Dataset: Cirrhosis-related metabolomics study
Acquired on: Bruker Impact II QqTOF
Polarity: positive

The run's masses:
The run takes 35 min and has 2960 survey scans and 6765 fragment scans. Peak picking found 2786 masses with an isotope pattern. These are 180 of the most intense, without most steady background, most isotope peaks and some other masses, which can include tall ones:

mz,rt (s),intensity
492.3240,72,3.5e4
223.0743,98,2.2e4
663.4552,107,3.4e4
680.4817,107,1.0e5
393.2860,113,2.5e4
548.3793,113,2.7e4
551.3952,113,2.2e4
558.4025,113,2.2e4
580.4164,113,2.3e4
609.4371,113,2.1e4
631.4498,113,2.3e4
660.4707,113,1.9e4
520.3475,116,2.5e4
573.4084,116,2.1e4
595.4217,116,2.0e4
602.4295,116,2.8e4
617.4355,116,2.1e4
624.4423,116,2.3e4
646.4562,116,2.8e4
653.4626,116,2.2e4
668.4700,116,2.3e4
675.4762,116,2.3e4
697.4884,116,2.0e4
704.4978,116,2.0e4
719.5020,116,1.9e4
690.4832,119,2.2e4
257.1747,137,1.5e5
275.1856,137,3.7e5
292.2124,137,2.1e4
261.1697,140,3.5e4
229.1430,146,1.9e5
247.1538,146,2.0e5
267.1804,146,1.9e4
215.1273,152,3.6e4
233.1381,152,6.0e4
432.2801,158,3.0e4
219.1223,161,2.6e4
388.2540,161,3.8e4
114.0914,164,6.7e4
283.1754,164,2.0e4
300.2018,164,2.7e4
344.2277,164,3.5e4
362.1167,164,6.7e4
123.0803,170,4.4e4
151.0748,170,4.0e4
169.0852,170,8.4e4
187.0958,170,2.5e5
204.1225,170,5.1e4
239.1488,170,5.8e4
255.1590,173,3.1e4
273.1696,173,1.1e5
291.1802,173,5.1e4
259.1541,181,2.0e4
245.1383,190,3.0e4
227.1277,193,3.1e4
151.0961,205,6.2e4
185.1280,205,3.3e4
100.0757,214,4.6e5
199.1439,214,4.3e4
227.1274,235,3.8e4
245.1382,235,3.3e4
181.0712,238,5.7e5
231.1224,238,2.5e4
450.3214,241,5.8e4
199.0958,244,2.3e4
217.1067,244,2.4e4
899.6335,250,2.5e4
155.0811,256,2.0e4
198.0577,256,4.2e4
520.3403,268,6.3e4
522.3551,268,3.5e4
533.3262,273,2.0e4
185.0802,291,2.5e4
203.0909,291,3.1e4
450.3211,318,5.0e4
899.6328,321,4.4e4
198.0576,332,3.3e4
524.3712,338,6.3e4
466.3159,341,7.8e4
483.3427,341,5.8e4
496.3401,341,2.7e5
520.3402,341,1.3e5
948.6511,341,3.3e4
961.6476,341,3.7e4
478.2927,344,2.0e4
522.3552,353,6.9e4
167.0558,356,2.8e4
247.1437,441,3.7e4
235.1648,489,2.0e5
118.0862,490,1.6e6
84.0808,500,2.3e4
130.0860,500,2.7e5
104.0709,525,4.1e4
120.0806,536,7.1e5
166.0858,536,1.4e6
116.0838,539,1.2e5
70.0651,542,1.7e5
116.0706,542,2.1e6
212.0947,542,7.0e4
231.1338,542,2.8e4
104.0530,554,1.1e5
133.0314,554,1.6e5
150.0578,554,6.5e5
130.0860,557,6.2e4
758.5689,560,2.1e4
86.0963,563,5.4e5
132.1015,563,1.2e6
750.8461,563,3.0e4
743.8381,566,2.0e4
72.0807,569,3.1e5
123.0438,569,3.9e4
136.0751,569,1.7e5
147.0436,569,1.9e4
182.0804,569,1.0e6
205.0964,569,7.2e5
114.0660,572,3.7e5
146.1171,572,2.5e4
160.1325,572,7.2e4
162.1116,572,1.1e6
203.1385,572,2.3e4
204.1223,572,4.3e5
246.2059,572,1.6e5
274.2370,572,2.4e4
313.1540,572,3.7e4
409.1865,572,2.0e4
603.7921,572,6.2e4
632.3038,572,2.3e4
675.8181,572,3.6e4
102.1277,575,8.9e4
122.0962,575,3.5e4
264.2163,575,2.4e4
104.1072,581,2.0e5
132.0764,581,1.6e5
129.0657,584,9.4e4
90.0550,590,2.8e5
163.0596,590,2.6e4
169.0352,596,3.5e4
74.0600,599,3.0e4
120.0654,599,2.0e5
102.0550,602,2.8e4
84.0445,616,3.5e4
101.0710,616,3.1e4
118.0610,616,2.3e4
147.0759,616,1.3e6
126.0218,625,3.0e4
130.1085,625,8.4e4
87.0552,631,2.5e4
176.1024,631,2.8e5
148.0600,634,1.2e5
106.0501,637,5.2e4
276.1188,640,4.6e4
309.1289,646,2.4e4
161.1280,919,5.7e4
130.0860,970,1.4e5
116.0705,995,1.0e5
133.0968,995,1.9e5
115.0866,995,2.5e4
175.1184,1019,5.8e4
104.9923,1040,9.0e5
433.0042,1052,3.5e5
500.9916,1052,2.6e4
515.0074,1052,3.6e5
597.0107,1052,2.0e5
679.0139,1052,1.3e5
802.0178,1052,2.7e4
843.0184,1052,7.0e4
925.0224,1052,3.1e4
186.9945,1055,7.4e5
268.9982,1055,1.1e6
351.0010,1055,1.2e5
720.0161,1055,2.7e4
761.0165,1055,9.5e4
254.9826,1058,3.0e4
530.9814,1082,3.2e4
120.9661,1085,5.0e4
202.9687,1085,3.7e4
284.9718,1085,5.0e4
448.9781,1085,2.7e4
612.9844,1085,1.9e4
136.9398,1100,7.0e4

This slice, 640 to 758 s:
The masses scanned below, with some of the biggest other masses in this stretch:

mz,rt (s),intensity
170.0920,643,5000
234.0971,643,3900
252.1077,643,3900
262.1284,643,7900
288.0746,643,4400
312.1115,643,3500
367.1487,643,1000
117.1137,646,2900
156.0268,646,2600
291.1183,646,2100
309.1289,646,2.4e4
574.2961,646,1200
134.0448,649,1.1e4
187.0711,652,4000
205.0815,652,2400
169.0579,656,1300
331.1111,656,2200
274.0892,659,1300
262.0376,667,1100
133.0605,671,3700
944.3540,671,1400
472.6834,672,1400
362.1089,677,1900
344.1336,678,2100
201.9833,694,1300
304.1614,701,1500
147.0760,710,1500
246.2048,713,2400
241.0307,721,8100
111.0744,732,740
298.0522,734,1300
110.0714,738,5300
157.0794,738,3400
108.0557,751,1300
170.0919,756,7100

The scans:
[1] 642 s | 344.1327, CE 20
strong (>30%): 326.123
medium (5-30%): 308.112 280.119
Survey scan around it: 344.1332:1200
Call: Likely formula C15H21NO8 ([M+H]+, ion C15H22NO8+).
Fragment ions: m/z 326.123 C15H20NO7+ loss of H2O; m/z 308.112 C15H18NO6+ loss of 2 H2O; m/z 280.119 C14H18NO5+ loss of CH2O2 + H2O
Ranked candidates for C15H21NO8 [M+H]+: N-Fructosyl tyrosine, O=C(O)C(Cc1ccc(O)cc1)NCC1(O)OC(CO)C(O)C1O 0.09; N-(1-deoxy-fructopyranos-1-yl)-tyrosine betaine, O=C(O)C(Cc1ccc(O)cc1)NCC1(O)OCC(O)C(O)C1O 0.08; other 0.83

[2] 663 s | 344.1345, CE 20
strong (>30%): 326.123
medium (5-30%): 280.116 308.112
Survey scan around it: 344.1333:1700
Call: Likely formula C15H21NO8 ([M+H]+, ion C15H22NO8+).
Fragment ions: m/z 326.123 C15H20NO7+ loss of H2O; m/z 308.112 C15H18NO6+ loss of 2 H2O
Ranked candidates for C15H21NO8 [M+H]+: N-Fructosyl tyrosine, O=C(O)C(Cc1ccc(O)cc1)NCC1(O)OC(CO)C(O)C1O 0.09; N-(1-deoxy-fructopyranos-1-yl)-tyrosine betaine, O=C(O)C(Cc1ccc(O)cc1)NCC1(O)OCC(O)C(O)C1O 0.08; other 0.83

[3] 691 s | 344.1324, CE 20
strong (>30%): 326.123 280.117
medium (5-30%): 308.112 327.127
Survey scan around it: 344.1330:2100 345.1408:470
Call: Likely formula C15H21NO8 ([M+H]+, ion C15H22NO8+).
Fragment ions: m/z 326.123 C15H20NO7+ loss of H2O; m/z 308.112 C15H18NO6+ loss of 2 H2O; m/z 280.117 C14H18NO5+ loss of CH2O2 + H2O
Ranked candidates for C15H21NO8 [M+H]+: N-Fructosyl tyrosine, O=C(O)C(Cc1ccc(O)cc1)NCC1(O)OC(CO)C(O)C1O 0.09; N-(1-deoxy-fructopyranos-1-yl)-tyrosine betaine, O=C(O)C(Cc1ccc(O)cc1)NCC1(O)OCC(O)C(O)C1O 0.08; other 0.83

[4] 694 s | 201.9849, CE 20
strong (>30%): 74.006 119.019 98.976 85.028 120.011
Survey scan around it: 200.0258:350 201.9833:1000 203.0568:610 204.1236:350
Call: [M+H]+ of C3H7NO5S2; best candidate, uncertain: Cysteine-S-sulfate, NC(CSS(=O)(=O)O)C(=O)O.
Fragment ions: m/z 120.011 C3H6NO2S+ loss of H2O3S; m/z 98.976 H3O4S+; m/z 74.006 C2H4NS+
Ranked candidates for C3H7NO5S2 [M+H]+: Cysteine-S-sulfate, NC(CSS(=O)(=O)O)C(=O)O 0.68; other 0.32

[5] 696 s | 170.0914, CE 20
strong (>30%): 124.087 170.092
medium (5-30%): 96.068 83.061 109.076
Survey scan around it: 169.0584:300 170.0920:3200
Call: Likely 1-Methyl-L-histidine, Cn1cnc(CC(N)C(=O)O)c1 (C7H11N3O2, [M+H]+). Likely class: Carboxylic acids and derivatives.
Fragment ions: m/z 170.092 C7H12N3O2+ (precursor); m/z 124.087 C6H10N3+ loss of CH2O2; m/z 109.076 C6H9N2+ loss of CH3NO2; m/z 83.061 C4H7N2+ loss of C3H5NO2
Ranked candidates for C7H11N3O2 [M+H]+: 1-Methyl-L-histidine, Cn1cnc(CC(N)C(=O)O)c1 0.73; 3-methylhistidine, Cn1cncc1CC(N)C(=O)O 0.04; 2-amino-3-(2-methyl-1H-imidazol-5-yl)propanoic acid, Cc1ncc(CC(N)C(=O)O)[nH]1 0.03; other 0.20

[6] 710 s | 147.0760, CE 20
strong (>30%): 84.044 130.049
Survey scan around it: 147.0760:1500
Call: Likely formula C5H10N2O3 ([M+H]+, ion C5H11N2O3+).
Fragment ions: m/z 130.049 C5H8NO3+ loss of NH3; m/z 84.044 C4H6NO+ loss of CH5NO2
Ranked candidates for C5H10N2O3 [M+H]+: Glutamine, NC(=O)CCC(N)C(=O)O 0.44; other 0.56

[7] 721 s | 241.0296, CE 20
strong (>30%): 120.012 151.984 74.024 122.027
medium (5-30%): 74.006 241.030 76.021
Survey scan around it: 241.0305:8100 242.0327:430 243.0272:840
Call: [M+H]+, C6H12N2O4S2, NC(CSSCC(N)C(=O)O)C(=O)O, Cystine [level 2] A positional isomer or stereoisomer could give the same spectrum.
Fragment ions: m/z 241.030 C6H13N2O4S2+ (precursor); m/z 151.984 C3H6NO2S2+ loss of C3H7NO2; m/z 122.027 C3H8NO2S+; m/z 120.012 C3H6NO2S+; m/z 74.024 C2H4NO2+; m/z 74.006 C2H4NS+

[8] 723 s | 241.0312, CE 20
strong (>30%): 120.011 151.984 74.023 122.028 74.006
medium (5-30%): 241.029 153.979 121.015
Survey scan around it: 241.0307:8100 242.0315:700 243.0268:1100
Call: C6H12N2O4S2, seen as [M+H]+. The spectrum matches Cystine, NC(CSSCC(N)C(=O)O)C(=O)O (MSI level 2). Class: Organic acids and derivatives > Carboxylic acids and derivatives.
Fragment ions: m/z 241.029 C6H13N2O4S2+ (precursor); m/z 151.984 C3H6NO2S2+ loss of C3H7NO2; m/z 122.028 C3H8NO2S+; m/z 120.011 C3H6NO2S+; m/z 74.023 C2H4NO2+; m/z 74.006 C2H4NS+

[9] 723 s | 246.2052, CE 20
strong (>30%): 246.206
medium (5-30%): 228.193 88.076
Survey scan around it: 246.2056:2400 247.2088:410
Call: Ion formula C13H28NO3+; adduct and structure open.
Fragment ions: m/z 246.206 C13H28NO3+ (precursor); m/z 228.193 C13H26NO2+ loss of H2O; m/z 88.076 C4H10NO+
Ranked candidates for C13H27NO3 [M+H]+: N,N-bis(2-hydroxyethyl)nonanamide, CCCCCCCCC(=O)N(CCO)CCO 0.12; other 0.88

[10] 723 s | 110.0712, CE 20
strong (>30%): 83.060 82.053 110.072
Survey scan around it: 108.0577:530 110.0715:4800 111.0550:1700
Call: Likely formula C5H7N3 ([M+H]+, ion C5H8N3+). A better scan would help confirm this.
Fragment ions: m/z 110.072 C5H8N3+ (precursor); m/z 83.060 C4H7N2+ loss of HCN

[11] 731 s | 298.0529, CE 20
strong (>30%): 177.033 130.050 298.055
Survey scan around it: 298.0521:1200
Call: [M+H]+ of C8H15N3O5S2; probably Cystinylglycine, NC(CSSCC(N)C(=O)NCC(=O)O)C(=O)O or a near isomer. Likely class: Carboxylic acids and derivatives. A better scan would help confirm this.
Fragment ions: m/z 298.055 C8H16N3O5S2+ (precursor); m/z 177.033 C5H9N2O3S+; m/z 130.050 C5H8NO3+

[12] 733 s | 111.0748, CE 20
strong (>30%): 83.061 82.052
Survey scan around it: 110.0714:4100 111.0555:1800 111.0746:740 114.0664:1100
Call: Likely formula C5H7N3 ([M+H]+, ion C5H8N3+). The selected precursor is its M+1 isotope peak. The spectrum may be mixed.

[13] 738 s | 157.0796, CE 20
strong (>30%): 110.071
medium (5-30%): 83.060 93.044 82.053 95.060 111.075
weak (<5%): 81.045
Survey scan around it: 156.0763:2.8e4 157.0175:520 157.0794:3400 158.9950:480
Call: Likely histidine, NC(Cc1c[nH]cn1)C(=O)O (C6H9N3O2, [M+H]+). Likely class: Carboxylic acids and derivatives. The selected precursor is its M+1 isotope peak.

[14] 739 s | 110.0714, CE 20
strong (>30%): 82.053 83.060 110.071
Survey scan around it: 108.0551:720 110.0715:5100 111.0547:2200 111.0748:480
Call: Tentative composition C5H8N3+. Possibly formed in the source.
Fragment ions: m/z 110.071 C5H8N3+ (precursor); m/z 83.060 C4H7N2+ loss of HCN

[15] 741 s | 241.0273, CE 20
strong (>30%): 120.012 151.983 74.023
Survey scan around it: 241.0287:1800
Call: Best structure, with high confidence: Cystine, NC(CSSCC(N)C(=O)O)C(=O)O (C6H12N2O4S2, [M+H]+). Likely class: Carboxylic acids and derivatives.
Fragment ions: m/z 151.983 C3H6NO2S2+ loss of C3H7NO2; m/z 120.012 C3H6NO2S+; m/z 74.023 C2H4NO2+
Ranked candidates for C6H12N2O4S2 [M+H]+: Cystine, NC(CSSCC(N)C(=O)O)C(=O)O 0.93; other 0.07

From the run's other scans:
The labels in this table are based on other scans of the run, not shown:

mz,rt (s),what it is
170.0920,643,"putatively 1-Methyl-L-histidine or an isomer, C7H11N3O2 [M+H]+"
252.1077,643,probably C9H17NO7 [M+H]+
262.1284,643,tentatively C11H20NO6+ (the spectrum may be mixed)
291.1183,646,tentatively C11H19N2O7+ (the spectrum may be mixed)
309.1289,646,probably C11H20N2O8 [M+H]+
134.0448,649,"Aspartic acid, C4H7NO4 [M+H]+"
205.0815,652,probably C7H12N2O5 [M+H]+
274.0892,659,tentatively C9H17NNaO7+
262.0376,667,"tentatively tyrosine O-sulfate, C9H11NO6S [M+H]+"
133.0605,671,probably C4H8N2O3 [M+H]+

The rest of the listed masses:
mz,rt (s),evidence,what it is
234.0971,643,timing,probably [M+H-H2O]+ of the molecule that gives 252.1077 (C9H17NO7)
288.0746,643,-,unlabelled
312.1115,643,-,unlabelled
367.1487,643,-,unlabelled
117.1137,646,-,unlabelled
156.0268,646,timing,probably [M+Na]+ of the molecule that gives 134.0448 (Aspartic acid)
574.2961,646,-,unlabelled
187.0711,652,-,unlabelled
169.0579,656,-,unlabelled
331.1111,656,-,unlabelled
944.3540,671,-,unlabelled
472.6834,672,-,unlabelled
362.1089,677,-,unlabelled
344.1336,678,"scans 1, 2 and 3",probably C15H21NO8 [M+H]+
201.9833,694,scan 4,"tentatively Cysteine-S-sulfate, C3H7NO5S2 [M+H]+"
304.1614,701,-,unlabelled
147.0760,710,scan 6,probably C5H10N2O3 [M+H]+
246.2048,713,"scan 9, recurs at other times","C13H28NO3+ (perhaps background, or a peak's tail)"
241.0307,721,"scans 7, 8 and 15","putatively Cystine, C6H12N2O4S2 [M+H]+"
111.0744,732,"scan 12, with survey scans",probably an isotope peak of 110.0714
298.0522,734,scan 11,"likely Cystinylglycine or an isomer, C8H15N3O5S2 [M+H]+"
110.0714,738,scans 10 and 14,probably C5H7N3 [M+H]+
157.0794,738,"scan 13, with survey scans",probably an isotope peak of 156.0763
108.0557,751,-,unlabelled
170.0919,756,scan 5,"likely 1-Methyl-L-histidine, C7H11N3O2 [M+H]+"

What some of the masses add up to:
- At 643 s, 2 masses probably come from one molecule, C9H17NO7: 252.1077 [M+H]+ and 234.0971 [M+H-H2O]+.
- At 649 s, 2 masses probably come from one molecule, Aspartic acid (C4H7NO4): 134.0448 [M+H]+ and 156.0268 [M+Na]+.